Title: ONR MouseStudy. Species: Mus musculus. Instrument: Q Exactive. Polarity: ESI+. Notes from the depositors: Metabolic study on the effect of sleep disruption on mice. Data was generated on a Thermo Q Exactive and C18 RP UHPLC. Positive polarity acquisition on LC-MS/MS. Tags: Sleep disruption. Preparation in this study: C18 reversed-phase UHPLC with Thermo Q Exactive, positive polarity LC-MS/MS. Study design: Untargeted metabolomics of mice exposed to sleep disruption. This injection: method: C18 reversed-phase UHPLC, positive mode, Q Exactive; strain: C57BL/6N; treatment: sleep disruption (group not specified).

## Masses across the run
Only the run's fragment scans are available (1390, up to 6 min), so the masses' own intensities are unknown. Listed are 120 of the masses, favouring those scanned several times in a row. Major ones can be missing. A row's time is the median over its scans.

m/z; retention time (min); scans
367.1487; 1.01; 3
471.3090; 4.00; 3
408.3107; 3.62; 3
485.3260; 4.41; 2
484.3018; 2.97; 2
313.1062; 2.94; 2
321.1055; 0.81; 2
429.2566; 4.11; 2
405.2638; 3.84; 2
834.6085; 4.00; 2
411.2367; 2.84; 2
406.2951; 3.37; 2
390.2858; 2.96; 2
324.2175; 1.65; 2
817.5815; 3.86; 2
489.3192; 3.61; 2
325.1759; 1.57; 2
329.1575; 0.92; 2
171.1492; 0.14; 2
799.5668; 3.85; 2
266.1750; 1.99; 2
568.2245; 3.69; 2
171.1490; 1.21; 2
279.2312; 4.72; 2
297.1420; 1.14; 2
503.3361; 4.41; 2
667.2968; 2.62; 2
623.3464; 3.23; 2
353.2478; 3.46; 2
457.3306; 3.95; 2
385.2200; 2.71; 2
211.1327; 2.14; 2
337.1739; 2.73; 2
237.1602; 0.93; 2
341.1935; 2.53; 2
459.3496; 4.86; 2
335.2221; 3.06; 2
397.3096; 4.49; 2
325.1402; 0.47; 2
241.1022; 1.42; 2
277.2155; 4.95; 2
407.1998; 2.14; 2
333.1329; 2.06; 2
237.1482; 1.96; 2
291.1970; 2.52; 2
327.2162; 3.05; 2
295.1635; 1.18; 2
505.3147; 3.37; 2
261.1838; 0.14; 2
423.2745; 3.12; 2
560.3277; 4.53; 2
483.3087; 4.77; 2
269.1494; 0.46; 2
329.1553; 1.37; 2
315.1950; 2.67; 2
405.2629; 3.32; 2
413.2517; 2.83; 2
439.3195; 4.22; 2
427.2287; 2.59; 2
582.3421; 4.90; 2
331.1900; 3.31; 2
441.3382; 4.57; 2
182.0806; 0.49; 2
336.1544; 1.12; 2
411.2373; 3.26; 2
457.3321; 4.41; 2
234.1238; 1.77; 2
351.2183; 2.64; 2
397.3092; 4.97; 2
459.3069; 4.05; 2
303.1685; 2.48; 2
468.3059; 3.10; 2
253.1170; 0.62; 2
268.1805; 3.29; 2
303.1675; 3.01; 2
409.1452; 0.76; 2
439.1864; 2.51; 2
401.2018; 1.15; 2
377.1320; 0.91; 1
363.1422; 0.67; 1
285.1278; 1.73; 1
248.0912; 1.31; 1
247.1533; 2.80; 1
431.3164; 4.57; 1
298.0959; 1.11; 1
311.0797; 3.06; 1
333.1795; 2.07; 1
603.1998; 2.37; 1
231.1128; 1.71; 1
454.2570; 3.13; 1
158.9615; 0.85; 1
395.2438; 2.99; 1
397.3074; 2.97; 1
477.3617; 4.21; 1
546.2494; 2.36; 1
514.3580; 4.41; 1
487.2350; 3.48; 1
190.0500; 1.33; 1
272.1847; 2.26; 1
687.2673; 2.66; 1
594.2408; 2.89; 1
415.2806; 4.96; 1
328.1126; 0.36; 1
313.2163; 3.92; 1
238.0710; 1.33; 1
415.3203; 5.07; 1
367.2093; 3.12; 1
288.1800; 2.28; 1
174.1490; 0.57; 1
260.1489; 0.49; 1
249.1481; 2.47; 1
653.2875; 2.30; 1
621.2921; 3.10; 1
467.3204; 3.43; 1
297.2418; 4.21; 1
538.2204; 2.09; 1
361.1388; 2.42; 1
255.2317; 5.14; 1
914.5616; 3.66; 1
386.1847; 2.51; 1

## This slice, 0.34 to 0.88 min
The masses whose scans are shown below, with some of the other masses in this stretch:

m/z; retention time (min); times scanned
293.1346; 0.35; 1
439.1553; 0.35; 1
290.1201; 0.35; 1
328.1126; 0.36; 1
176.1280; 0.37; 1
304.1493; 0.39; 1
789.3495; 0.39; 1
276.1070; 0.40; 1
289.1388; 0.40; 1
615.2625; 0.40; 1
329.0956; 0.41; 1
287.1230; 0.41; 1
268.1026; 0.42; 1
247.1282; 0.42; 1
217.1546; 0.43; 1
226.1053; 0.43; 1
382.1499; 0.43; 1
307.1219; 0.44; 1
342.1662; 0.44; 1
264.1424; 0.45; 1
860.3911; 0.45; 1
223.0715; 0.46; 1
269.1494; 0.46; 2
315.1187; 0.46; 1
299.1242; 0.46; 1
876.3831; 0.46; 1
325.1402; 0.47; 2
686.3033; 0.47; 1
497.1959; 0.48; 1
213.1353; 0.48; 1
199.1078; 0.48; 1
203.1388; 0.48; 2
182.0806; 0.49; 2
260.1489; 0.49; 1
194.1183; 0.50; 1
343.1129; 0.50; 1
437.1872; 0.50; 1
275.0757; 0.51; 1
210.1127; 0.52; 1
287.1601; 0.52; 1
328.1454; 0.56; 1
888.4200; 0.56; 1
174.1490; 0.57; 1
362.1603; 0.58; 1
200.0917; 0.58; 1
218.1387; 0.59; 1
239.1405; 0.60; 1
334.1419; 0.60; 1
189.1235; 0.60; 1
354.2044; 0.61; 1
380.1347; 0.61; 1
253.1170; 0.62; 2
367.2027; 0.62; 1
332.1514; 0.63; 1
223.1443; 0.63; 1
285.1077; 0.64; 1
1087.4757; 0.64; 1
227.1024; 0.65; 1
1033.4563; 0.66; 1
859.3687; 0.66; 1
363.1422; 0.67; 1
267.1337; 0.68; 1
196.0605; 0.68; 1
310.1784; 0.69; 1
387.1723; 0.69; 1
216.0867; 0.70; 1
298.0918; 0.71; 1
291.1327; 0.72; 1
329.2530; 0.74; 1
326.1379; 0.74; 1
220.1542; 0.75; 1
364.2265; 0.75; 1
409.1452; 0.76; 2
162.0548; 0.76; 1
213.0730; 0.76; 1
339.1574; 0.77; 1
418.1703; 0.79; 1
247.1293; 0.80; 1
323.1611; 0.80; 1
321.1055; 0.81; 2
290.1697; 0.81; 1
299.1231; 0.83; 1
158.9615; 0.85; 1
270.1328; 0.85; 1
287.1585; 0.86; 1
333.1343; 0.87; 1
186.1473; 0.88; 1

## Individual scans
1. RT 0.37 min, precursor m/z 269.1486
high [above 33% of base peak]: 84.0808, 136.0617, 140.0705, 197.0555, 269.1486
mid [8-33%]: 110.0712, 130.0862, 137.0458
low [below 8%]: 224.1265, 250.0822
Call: Fragments with one fitting formula: 84.0808 C5H10N+. Commonly read as 84.0808 (lysine or pipecolate immonium), though other structures fit.

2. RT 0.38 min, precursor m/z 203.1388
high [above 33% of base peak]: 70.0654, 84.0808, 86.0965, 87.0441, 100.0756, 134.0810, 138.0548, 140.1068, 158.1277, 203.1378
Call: Best ion formula, uncertain: C9H19N2O3+. Estimated probability 0.70.
Annotated peaks:
203.1378 precursor
140.1068 C8H14NO+ (loss of CH5NO2)
134.0810 C5H12NO3+ (loss of C4H7N)
100.0756 C5H10NO+ (loss of C4H9NO2)
87.0441 C4H7O2+ (loss of C5H12N2O)
86.0965 C5H12N+ (loss of C4H7NO3)
84.0808 C5H10N+ (loss of C4H9NO3)
70.0654 C4H8N+ (loss of C5H11NO3)

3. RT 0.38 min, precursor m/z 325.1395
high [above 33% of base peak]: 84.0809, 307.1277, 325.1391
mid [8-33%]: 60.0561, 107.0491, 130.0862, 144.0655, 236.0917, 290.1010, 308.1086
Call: Ion C15H21N2O6+, likely [M+H]+ of C15H20N2O6; structure open. Estimated probability 0.82.
Chance of each structure for C15H20N2O6 [M+H]+:
NCCCCC(NC(=O)C(=O)Cc1ccc(O)c(O)c1)C(=O)O (in silico) 0.10
something else 0.90
Annotated peaks:
325.1391 precursor
307.1277 C15H19N2O5+ (loss of H2O)
290.1010 C15H16NO5+ (loss of H2O + NH3)
236.0917 C12H14NO4+ (loss of C3H7NO2)
144.0655 C6H10NO3+ (loss of C9H11NO3)
130.0862 C6H12NO2+ (loss of C9H9NO4)
107.0491 C7H7O+
84.0809 C5H10N+

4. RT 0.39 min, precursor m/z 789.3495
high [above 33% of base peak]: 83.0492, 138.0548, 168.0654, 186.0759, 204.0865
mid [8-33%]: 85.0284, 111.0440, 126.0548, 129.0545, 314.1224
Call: Fragments with one fitting formula: 85.0284 C4H5O2+.

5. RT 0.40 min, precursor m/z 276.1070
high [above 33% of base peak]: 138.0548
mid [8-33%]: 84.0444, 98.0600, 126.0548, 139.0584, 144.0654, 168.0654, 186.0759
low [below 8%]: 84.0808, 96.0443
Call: Likely N-Acetylmuramic Acid, CC(=O)NC1C(O)OC(CO)C(O)C1OC(C)C(=O)O (C11H19NO8, [M+H-H2O]+). Estimated probability 0.75.
Chance of each structure:
N-Acetylmuramic Acid, CC(=O)NC1C(O)OC(CO)C(O)C1OC(C)C(=O)O as [M+H-H2O]+ 0.75
CC(O)=NC1C2OCC(O2)C(O)C1OC(C)C(=O)O as [M+H]+ 0.13
something else 0.12
Annotated peaks:
186.0759 C8H12NO4+ (loss of C3H6O3)
168.0654 C8H10NO3+ (loss of C3H8O4)
144.0654 C6H10NO3+ (loss of C5H8O4)
138.0548 C7H8NO2+ (loss of C4H10O5)
126.0548 C6H8NO2+ (loss of C5H10O5)
98.0600 C5H8NO+ (loss of C6H10O6)
96.0443 C5H6NO+ (loss of C6H12O6)
84.0808 C5H10N+ (loss of C6H8O7)
84.0444 C4H6NO+ (loss of C7H12O6)

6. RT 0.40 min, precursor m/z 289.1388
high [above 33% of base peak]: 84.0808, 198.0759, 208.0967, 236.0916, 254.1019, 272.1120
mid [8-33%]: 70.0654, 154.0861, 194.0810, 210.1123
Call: Ion C12H21N2O6+, likely [M+H]+ of C12H20N2O6; structure open. Estimated probability 0.73.
Annotated peaks:
272.1120 C12H18NO6+ (loss of NH3)
254.1019 C12H16NO5+ (loss of H2O + NH3)
236.0916 C12H14NO4+ (loss of 2 H2O + NH3)
210.1123 C11H16NO3+ (loss of CH5NO3)
208.0967 C11H14NO3+
198.0759 C9H12NO4+ (loss of C3H9NO2)
194.0810 C10H12NO3+
154.0861 C8H12NO2+ (loss of C4H9NO4)
84.0808 C5H10N+
70.0654 C4H8N+

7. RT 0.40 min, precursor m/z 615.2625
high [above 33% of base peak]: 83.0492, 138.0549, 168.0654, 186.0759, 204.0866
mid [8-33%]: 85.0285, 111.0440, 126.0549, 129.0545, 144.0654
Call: Fragments with one fitting formula: 144.0654 C6H10NO3+, 85.0285 C4H5O2+.

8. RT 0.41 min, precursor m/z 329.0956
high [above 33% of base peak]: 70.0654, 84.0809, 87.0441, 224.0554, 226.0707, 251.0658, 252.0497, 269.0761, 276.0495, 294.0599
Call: Best ion formula, uncertain: C13H17N2O8+. Estimated probability 0.53.
Annotated peaks:
294.0599 C13H12NO7+ (loss of H2O + NH3)
276.0495 C13H10NO6+ (loss of 2 H2O + NH3)
269.0761 C11H13N2O6+ (loss of C2H4O2)
252.0497 C11H10NO6+ (loss of C2H7NO2)
251.0658 C11H11N2O5+ (loss of C2H6O3)
226.0707 C10H12NO5+ (loss of C3H5NO3)
224.0554 C10H10NO5+ (loss of C3H7NO3)
87.0441 C4H7O2+
84.0809 C5H10N+
70.0654 C4H8N+

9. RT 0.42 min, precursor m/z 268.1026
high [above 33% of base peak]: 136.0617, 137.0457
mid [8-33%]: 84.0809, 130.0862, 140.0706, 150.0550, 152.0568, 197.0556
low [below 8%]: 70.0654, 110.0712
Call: Likely Adenosine, Nc1ncnc2c1ncn2C1OC(CO)C(O)C1O (C10H13N5O4, [M+H]+). Estimated probability 0.70.
Chance of each structure for C10H13N5O4 [M+H]+:
Adenosine, Nc1ncnc2c1ncn2C1OC(CO)C(O)C1O 0.70
something else 0.30
Annotated peaks:
197.0556 C8H9N2O4+ (loss of C2H5N3)
152.0568 C5H6N5O+ (loss of C5H8O3)
150.0550 C8H8NO2+ (loss of C2H6N4O2)
140.0706 C7H10NO2+ (loss of C3H4N4O2)
137.0457 C5H5N4O+ (loss of C5H9NO3)
136.0617 C5H6N5+ protonated adenine
130.0862 C6H12NO2+ (loss of C4H2N4O2)
110.0712 C5H8N3+ (loss of C5H6N2O4)
84.0809 C5H10N+ (loss of C5H4N4O4)
70.0654 C4H8N+ (loss of C6H6N4O4)

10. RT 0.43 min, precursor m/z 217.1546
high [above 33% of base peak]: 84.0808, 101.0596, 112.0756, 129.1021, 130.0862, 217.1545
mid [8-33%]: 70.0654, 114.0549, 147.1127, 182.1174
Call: [M+H]+ of C10H20N2O3; a weak lead is Lys-C4:0, CCCC(=O)NC(CCCCN)C(=O)O or something close to it. Estimated probability 0.55. Likely class: Carboxylic acids and derivatives.
Annotated peaks:
217.1545 precursor
182.1174 C10H16NO2+ (loss of H2O + NH3)
147.1127 C6H15N2O2+ (loss of C4H6O)
130.0862 C6H12NO2+ (loss of C4H9NO)
129.1021 C6H13N2O+ (loss of C4H8O2)
114.0549 C5H8NO2+ (loss of C5H13NO)
112.0756 C6H10NO+ (loss of C4H11NO2)
101.0596 C5H9O2+ (loss of C5H12N2O)
84.0808 C5H10N+ (loss of C5H11NO3)
70.0654 C4H8N+ (loss of C6H13NO3)

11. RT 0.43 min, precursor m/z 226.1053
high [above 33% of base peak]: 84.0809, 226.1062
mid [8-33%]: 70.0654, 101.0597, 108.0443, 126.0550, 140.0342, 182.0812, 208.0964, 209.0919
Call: Ion C11H16NO4+, likely [M+H]+ of C11H15NO4; structure open. Estimated probability 0.86.
Annotated peaks:
226.1062 precursor
208.0964 C11H14NO3+ (loss of H2O)
182.0812 C9H12NO3+ (loss of C2H4O)
140.0342 C6H6NO3+ (loss of C5H10O)
126.0550 C6H8NO2+ (loss of C5H8O2)
108.0443 C6H6NO+ (loss of C5H10O3)
101.0597 C5H9O2+ (loss of C6H7NO2)
84.0809 C5H10N+ (loss of C6H6O4)
70.0654 C4H8N+ (loss of C7H8O4)

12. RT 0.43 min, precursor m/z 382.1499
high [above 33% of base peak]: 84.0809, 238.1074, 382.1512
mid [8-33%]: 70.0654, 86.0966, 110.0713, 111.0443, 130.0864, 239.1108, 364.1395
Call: Precursor loses H2O to 364.1395. Fragments with one fitting formula: 130.0864 C6H12NO2+, 111.0443 C6H7O2+, 86.0966 C5H12N+, 84.0809 C5H10N+, 70.0654 C4H8N+. Commonly read as 86.0966 (leucine or isoleucine immonium), 84.0809 (lysine or pipecolate immonium), 70.0654 (proline immonium), though other structures fit.

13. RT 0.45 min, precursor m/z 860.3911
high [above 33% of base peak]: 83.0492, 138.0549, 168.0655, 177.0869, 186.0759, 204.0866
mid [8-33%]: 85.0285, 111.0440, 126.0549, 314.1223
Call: Best ion formula, uncertain: C40H62NO19+. Estimated probability 0.53.
Annotated peaks:
314.1223 C14H20NO7+
204.0866 C8H14NO5+
186.0759 C8H12NO4+
168.0655 C8H10NO3+
138.0549 C7H8NO2+
126.0549 C6H8NO2+
111.0440 C6H7O2+
85.0285 C4H5O2+
83.0492 C5H7O+

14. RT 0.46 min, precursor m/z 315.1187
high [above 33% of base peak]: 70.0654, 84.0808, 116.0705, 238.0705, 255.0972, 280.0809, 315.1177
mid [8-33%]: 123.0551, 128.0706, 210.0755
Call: Composition C13H19N2O7+; not identified further. Another ion of the same compound would help confirm this. Estimated probability 0.92.
Annotated peaks:
315.1177 precursor
280.0809 C13H14NO6+ (loss of H2O + NH3)
255.0972 C11H15N2O5+ (loss of C2H4O2)
238.0705 C11H12NO5+ (loss of C2H7NO2)
210.0755 C10H12NO4+ (loss of C3H7NO3)
128.0706 C6H10NO2+ (loss of C7H9NO5)
123.0551 C6H7N2O+ (loss of C7H12O6)
116.0705 C5H10NO2+ (loss of C8H9NO5)
84.0808 C5H10N+
70.0654 C4H8N+

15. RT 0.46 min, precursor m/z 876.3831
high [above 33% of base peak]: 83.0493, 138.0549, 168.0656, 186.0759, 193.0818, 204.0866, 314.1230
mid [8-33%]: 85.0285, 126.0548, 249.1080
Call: Fragments with one fitting formula: 85.0285 C4H5O2+, 83.0493 C5H7O+.

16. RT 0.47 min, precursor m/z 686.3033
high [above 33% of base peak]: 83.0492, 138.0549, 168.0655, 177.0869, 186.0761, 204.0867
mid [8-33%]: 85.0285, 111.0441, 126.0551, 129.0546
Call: Fragments with one fitting formula: 126.0551 C6H8NO2+, 85.0285 C4H5O2+.

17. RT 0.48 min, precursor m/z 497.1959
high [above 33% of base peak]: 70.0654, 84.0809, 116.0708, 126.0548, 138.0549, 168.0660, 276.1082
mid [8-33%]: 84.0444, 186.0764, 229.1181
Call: Composition C19H33N2O13+; not identified further. Estimated probability 1.00.
Annotated peaks:
276.1082 C11H18NO7+
229.1181 C10H17N2O4+
186.0764 C8H12NO4+
168.0660 C8H10NO3+
138.0549 C7H8NO2+
126.0548 C6H8NO2+
116.0708 C5H10NO2+
84.0809 C5H10N+
84.0444 C4H6NO+
70.0654 C4H8N+

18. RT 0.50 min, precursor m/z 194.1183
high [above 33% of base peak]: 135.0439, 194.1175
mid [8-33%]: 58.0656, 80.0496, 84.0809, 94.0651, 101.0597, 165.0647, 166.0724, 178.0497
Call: Best ion formula, uncertain: C11H16NO2+. Estimated probability 0.66.
Annotated peaks:
194.1175 precursor
135.0439 C8H7O2+ (loss of C3H9N)
101.0597 C5H9O2+ (loss of C6H7N)
94.0651 C6H8N+ (loss of C5H8O2)
84.0809 C5H10N+ (loss of C6H6O2)
80.0496 C5H6N+ (loss of C6H10O2)
58.0656 C3H8N+ (loss of C8H8O2)

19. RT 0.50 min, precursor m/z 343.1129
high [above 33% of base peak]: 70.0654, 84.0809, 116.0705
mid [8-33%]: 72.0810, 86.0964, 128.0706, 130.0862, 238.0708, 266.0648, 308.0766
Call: Precursor loses H2O + NH3 to 308.0766. Tentative formulas, best first: C14H19N2O8+ 0.69. Top candidate: [M+H]+ of C14H18N2O8. Assuming C14H19N2O8+: assigned product ions: 308.0766 C14H14NO7+, 266.0648 C12H12NO6+, 238.0708 C11H12NO5+, 130.0862 C6H12NO2+, 128.0706 C6H10NO2+, 116.0705 C5H10NO2+, 86.0964 C5H12N+, 84.0809 C5H10N+, 72.0810 C4H10N+, 70.0654 C4H8N+.

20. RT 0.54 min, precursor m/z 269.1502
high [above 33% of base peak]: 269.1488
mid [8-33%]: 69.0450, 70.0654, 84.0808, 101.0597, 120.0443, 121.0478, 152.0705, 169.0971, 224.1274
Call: Tentative formulas, best first: C13H21N2O4+ 0.66. Top candidate: [M+H]+ of C13H20N2O4. Assuming C13H21N2O4+: peaks explained: 224.1274 C12H18NO3+, 169.0971 C8H13N2O2+, 152.0705 C8H10NO2+, 120.0443 C7H6NO+, 101.0597 C5H9O2+, 84.0808 C5H10N+, 70.0654 C4H8N+, 69.0450 C3H5N2+.

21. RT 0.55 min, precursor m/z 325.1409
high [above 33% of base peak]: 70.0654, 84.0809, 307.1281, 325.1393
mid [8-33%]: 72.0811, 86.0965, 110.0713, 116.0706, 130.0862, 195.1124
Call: Best ion formula, uncertain: C15H21N2O6+. This scan alone may not settle the call. Estimated probability 0.76.
Annotated peaks:
325.1393 precursor
307.1281 C15H19N2O5+ (loss of H2O)
195.1124 C10H15N2O2+ (loss of C5H6O4)
130.0862 C6H12NO2+ (loss of C9H9NO4)
116.0706 C5H10NO2+
86.0965 C5H12N+
84.0809 C5H10N+
72.0811 C4H10N+
70.0654 C4H8N+

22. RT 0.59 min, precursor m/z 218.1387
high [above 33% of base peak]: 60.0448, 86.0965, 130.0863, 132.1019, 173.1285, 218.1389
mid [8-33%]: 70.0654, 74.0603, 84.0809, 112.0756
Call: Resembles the [M+H]+ spectrum of Ser-Ile (CCC(C)C(NC(=O)C(N)CO)C(=O)O, m/z 219.1339); the precursor differs by +CH -N. 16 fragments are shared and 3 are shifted. Ion C10H20NO4+, neutral C10H19NO4. Treat the relationship as a lead only.
Annotated peaks:
218.1389 precursor
132.1019 C6H14NO2+ (loss of C4H6O2)
130.0863 C6H12NO2+ (loss of C4H8O2)
86.0965 C5H12N+ (loss of C5H8O4)
84.0809 C5H10N+ (loss of C5H10O4)
74.0603 C3H8NO+ (loss of C7H12O3)
70.0654 C4H8N+ (loss of C6H12O4)
60.0448 C2H6NO+ (loss of C8H14O3)

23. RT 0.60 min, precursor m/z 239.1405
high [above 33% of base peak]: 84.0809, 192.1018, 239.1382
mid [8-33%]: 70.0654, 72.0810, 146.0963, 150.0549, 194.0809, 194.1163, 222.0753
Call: Fragments with one fitting formula: 146.0963 C10H12N+, 84.0809 C5H10N+, 72.0810 C4H10N+, 70.0654 C4H8N+. Commonly read as 84.0809 (lysine or pipecolate immonium), 70.0654 (proline immonium), though other structures fit.

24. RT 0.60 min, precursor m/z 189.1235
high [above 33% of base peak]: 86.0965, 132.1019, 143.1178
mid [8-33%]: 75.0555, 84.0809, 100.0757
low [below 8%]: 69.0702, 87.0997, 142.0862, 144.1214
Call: C8H16N2O3, seen as [M+H]+. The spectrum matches Gly-Ile, CCC(C)C(NC(=O)CN)C(=O)O (MSI level 2). No standard was run, so an isomer is possible.
Annotated peaks:
143.1178 C7H15N2O+ (loss of CH2O2)
132.1019 C6H14NO2+ (loss of C2H3NO)
86.0965 C5H12N+ (loss of C3H5NO3)
84.0809 C5H10N+ (loss of C3H7NO3)
75.0555 C2H7N2O+ (loss of C6H10O2)
69.0702 C5H9+ (loss of C3H8N2O3)

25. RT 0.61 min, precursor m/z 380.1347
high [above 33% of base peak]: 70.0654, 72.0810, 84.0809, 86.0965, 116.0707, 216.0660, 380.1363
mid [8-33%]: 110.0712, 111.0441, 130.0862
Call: Tentative formulas, best first: C18H22NO8+ 0.60; C19H26NO3S2+ 0.09. Assuming C18H22NO8+: fragment formulas: 216.0660 C12H10NO3+, 130.0862 C6H12NO2+, 116.0707 C5H10NO2+, 111.0441 C6H7O2+, 86.0965 C5H12N+, 84.0809 C5H10N+, 72.0810 C4H10N+, 70.0654 C4H8N+.

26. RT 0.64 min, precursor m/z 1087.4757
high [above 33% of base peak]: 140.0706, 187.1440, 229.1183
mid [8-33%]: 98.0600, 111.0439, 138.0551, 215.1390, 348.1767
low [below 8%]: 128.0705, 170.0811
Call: Fragments with one fitting formula: 138.0551 C7H8NO2+.

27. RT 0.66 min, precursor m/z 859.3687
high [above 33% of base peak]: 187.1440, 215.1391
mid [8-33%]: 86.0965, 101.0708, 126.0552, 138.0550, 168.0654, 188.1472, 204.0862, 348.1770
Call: Fragments with one fitting formula: 126.0552 C6H8NO2+, 101.0708 C4H9N2O+, 86.0965 C5H12N+.

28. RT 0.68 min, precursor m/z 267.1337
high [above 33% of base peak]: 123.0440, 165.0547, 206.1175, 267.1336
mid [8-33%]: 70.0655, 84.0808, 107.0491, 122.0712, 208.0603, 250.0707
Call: Ion C13H19N2O4+, likely [M+H]+ of C13H18N2O4; structure open. Estimated probability 0.74.
Chance of each structure for C13H18N2O4 [M+H]+:
2-(4-aminobutanoylamino)-3-(4-hydroxyphenyl)propanoic acid, NCCCC(=O)NC(Cc1ccc(O)cc1)C(=O)O 0.39
CC(CC(N)=O)NC(Cc1ccc(O)cc1)C(=O)O 0.12
something else 0.49
Annotated peaks:
267.1336 precursor
208.0603 C10H10NO4+ (loss of C3H9N)
206.1175 C12H16NO2+ (loss of CH3NO2)
165.0547 C9H9O3+ (loss of C4H10N2O)
123.0440 C7H7O2+ (loss of C6H12N2O2)
107.0491 C7H7O+ (loss of C6H12N2O3)
84.0808 C5H10N+ (loss of C8H9NO4)
70.0655 C4H8N+ (loss of C9H11NO4)

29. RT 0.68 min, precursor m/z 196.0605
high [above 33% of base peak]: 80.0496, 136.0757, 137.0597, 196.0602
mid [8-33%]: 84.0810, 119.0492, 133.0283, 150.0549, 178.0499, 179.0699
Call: Ion C9H10NO4+, likely [M+H]+ of C9H9NO4; structure open. Estimated probability 0.76.
Chance of each structure for C9H9NO4 [M+H]+:
Dopaquinone, NC(CC1=CC(=O)C(=O)C=C1)C(=O)O 0.11
something else 0.89
Annotated peaks:
196.0602 precursor
178.0499 C9H8NO3+ (loss of H2O)
150.0549 C8H8NO2+ (loss of CH2O2)
137.0597 C8H9O2+ (loss of CHNO2)
133.0283 C8H5O2+ (loss of CH5NO2)
119.0492 C8H7O+ (loss of CH3NO3)
80.0496 C5H6N+ (loss of C4H4O4)

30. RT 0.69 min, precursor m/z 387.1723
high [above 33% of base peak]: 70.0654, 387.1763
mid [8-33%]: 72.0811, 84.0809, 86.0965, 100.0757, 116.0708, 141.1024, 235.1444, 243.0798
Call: Best ion formula, uncertain: C15H28N2NaO8+. Another ion of the same compound would help confirm this. Estimated probability 0.63.
Annotated peaks:
387.1763 precursor
235.1444 C13H19N2O2+
141.1024 C7H13N2O+
116.0708 C5H10NO2+
100.0757 C5H10NO+
86.0965 C5H12N+
84.0809 C5H10N+
72.0811 C4H10N+
70.0654 C4H8N+

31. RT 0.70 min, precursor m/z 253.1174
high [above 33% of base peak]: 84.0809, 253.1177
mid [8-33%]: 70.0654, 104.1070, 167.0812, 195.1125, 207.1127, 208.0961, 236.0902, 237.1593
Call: Best ion formula, uncertain: C12H17N2O4+. Estimated probability 0.74.
Annotated peaks:
253.1177 precursor
236.0902 C12H14NO4+ (loss of NH3)
208.0961 C11H14NO3+ (loss of CH3NO)
207.1127 C11H15N2O2+ (loss of CH2O2)
195.1125 C10H15N2O2+ (loss of C2H2O2)
167.0812 C8H11N2O2+ (loss of C4H6O2)
84.0809 C5H10N+ (loss of C7H7NO4)
70.0654 C4H8N+ (loss of C8H9NO4)

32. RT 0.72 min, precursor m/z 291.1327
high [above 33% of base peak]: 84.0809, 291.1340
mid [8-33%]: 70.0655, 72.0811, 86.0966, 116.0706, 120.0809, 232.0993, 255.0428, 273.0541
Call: Best ion formula, uncertain: C15H19N2O4+. Estimated probability 0.53.
Annotated peaks:
291.1340 precursor
120.0809 C8H10N+ (loss of C7H9NO4)
116.0706 C5H10NO2+ (loss of C10H9NO2)
86.0966 C5H12N+
84.0809 C5H10N+
72.0811 C4H10N+
70.0655 C4H8N+

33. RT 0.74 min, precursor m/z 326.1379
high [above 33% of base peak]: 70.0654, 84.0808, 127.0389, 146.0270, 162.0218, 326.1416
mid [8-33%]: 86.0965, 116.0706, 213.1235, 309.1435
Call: Fragments with one fitting formula: 116.0706 C5H10NO2+, 86.0965 C5H12N+, 84.0808 C5H10N+, 70.0654 C4H8N+. Commonly read as 86.0965 (leucine or isoleucine immonium), 84.0808 (lysine or pipecolate immonium), 70.0654 (proline immonium), though other structures fit. Tentative formulas, best first: C11H24N3O6S+ 0.08.

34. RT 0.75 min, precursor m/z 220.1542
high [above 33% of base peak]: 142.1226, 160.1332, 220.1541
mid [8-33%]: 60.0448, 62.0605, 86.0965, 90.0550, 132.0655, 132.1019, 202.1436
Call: Composition C10H22NO4+; not identified further. Estimated probability 0.99.
Annotated peaks:
220.1541 precursor
202.1436 C10H20NO3+ (loss of H2O)
160.1332 C8H18NO2+ (loss of C2H4O2)
142.1226 C8H16NO+ (loss of C2H6O3)
132.1019 C6H14NO2+ (loss of C4H8O2)
132.0655 C5H10NO3+ (loss of C5H12O)
90.0550 C3H8NO2+ (loss of C7H14O2)
86.0965 C5H12N+ (loss of C5H10O4)
62.0605 C2H8NO+ (loss of C8H14O3)
60.0448 C2H6NO+ (loss of C8H16O3)

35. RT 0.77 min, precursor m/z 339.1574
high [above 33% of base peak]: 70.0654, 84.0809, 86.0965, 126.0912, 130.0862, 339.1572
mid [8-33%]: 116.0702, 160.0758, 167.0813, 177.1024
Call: Fragments with one fitting formula: 116.0702 C5H10NO2+, 86.0965 C5H12N+, 84.0809 C5H10N+, 70.0654 C4H8N+. Commonly read as 86.0965 (leucine or isoleucine immonium), 84.0809 (lysine or pipecolate immonium), 70.0654 (proline immonium), though other structures fit. Tentative formulas, best first: C16H24ClN4O2+ 0.33.

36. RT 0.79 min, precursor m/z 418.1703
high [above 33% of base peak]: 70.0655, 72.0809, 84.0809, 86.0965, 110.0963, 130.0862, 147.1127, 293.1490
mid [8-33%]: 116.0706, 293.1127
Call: Fragments with one fitting formula: 147.1127 C6H15N2O2+, 116.0706 C5H10NO2+, 110.0963 C7H12N+, 86.0965 C5H12N+, 84.0809 C5H10N+, 72.0809 C4H10N+, 70.0655 C4H8N+. Commonly read as 86.0965 (leucine or isoleucine immonium), 84.0809 (lysine or pipecolate immonium), 70.0655 (proline immonium), though other structures fit.

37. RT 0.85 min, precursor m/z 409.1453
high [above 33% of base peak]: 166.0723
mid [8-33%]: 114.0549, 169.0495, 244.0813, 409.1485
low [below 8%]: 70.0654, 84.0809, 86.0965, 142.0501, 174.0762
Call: Fragments with one fitting formula: 114.0549 C5H8NO2+, 84.0809 C5H10N+.

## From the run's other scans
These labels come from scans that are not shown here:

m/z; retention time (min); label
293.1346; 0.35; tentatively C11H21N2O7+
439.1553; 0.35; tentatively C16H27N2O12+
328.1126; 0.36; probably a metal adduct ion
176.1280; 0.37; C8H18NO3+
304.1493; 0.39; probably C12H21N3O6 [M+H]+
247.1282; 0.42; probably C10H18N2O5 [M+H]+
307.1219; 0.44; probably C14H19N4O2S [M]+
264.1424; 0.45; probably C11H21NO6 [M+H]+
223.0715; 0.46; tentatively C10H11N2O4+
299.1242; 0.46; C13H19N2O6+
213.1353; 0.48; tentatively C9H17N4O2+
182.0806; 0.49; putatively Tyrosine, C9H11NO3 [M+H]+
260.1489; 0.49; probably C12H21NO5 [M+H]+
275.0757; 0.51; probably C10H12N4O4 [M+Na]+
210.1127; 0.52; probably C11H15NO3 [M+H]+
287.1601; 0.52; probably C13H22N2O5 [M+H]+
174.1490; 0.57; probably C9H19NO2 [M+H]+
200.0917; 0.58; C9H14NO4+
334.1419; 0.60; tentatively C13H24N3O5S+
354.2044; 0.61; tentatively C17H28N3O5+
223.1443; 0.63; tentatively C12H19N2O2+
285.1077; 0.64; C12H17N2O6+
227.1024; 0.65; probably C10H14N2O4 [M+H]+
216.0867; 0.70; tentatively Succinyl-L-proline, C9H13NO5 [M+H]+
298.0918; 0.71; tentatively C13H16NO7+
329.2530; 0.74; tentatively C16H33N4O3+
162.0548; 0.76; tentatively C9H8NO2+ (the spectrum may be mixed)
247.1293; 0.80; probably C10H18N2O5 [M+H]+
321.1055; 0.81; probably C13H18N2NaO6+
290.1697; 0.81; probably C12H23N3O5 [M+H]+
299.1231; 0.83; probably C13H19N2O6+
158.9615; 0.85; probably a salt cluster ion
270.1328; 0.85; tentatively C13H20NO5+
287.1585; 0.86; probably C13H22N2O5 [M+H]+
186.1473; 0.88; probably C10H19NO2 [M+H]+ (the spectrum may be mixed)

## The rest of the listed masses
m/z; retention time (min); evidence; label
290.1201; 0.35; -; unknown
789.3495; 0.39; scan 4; unknown
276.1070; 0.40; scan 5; likely N-Acetylmuramic Acid, C11H19NO8 [M+H-H2O]+
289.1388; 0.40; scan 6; probably C12H20N2O6 [M+H]+
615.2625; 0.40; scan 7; unknown
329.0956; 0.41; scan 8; tentatively C13H17N2O8+
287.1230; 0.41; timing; probably [M+H-NH3]+ of the molecule that gives 304.1493 (C12H21N3O6)
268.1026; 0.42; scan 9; likely Adenosine, C10H13N5O4 [M+H]+
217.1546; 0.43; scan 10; tentatively Lys-C4:0 or an isomer, C10H20N2O3 [M+H]+
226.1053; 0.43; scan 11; probably C11H15NO4 [M+H]+
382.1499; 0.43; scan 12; unknown
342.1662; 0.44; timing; probably [M+NH4]+ of the molecule that gives 325.1402 (C15H20N2O6)
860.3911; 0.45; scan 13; tentatively C40H62NO19+
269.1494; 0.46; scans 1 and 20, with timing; probably [M+H-H2O]+ of the molecule that gives 287.1601 (C13H22N2O5)
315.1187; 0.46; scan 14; probably C13H19N2O7+
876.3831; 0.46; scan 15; unknown
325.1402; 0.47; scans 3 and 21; probably C15H20N2O6 [M+H]+
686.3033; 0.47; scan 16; unknown
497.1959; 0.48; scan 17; C19H33N2O13+
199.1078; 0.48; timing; probably [M+NH4]+ of the molecule that gives 182.0806 (putatively Tyrosine)
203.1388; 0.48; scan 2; tentatively C9H19N2O3+
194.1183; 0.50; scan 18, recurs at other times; tentatively C11H16NO2+ (perhaps background, or a peak's tail)
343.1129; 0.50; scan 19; unknown
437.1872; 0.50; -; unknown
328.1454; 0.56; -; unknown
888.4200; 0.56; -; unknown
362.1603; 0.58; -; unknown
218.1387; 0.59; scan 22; probably C10H19NO4 [M+H]+
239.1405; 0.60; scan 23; unknown
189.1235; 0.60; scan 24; putatively Gly-Ile or an isomer, C8H16N2O3 [M+H]+
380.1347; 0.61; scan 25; unknown
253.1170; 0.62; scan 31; tentatively C12H17N2O4+
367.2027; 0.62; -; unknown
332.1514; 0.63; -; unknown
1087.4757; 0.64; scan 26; unknown
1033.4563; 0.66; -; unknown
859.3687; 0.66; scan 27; unknown
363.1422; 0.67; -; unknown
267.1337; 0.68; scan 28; probably C13H18N2O4 [M+H]+
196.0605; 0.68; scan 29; probably C9H9NO4 [M+H]+
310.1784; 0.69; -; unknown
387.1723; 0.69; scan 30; tentatively C15H28N2NaO8+
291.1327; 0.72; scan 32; tentatively C15H19N2O4+
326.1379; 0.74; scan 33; unknown
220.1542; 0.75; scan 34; C10H22NO4+
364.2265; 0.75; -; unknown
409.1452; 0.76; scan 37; unknown
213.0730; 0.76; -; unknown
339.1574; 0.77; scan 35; unknown
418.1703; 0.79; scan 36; unknown
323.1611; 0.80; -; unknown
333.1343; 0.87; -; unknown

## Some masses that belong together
- At 0.39 min, 2 masses probably come from one molecule, C12H21N3O6: 304.1493 [M+H]+ and 287.1230 [M+H-NH3]+.
- At 0.47 min, 2 masses probably come from one molecule, C15H20N2O6: 325.1402 [M+H]+ and 342.1662 [M+NH4]+.
- At 0.49 min, 2 masses probably come from one molecule, putatively Tyrosine (C9H11NO3): 182.0806 [M+H]+ and 199.1078 [M+NH4]+.
- At 0.52 min, 2 masses probably come from one molecule, C13H22N2O5: 287.1601 [M+H]+ and 269.1494 [M+H-H2O]+.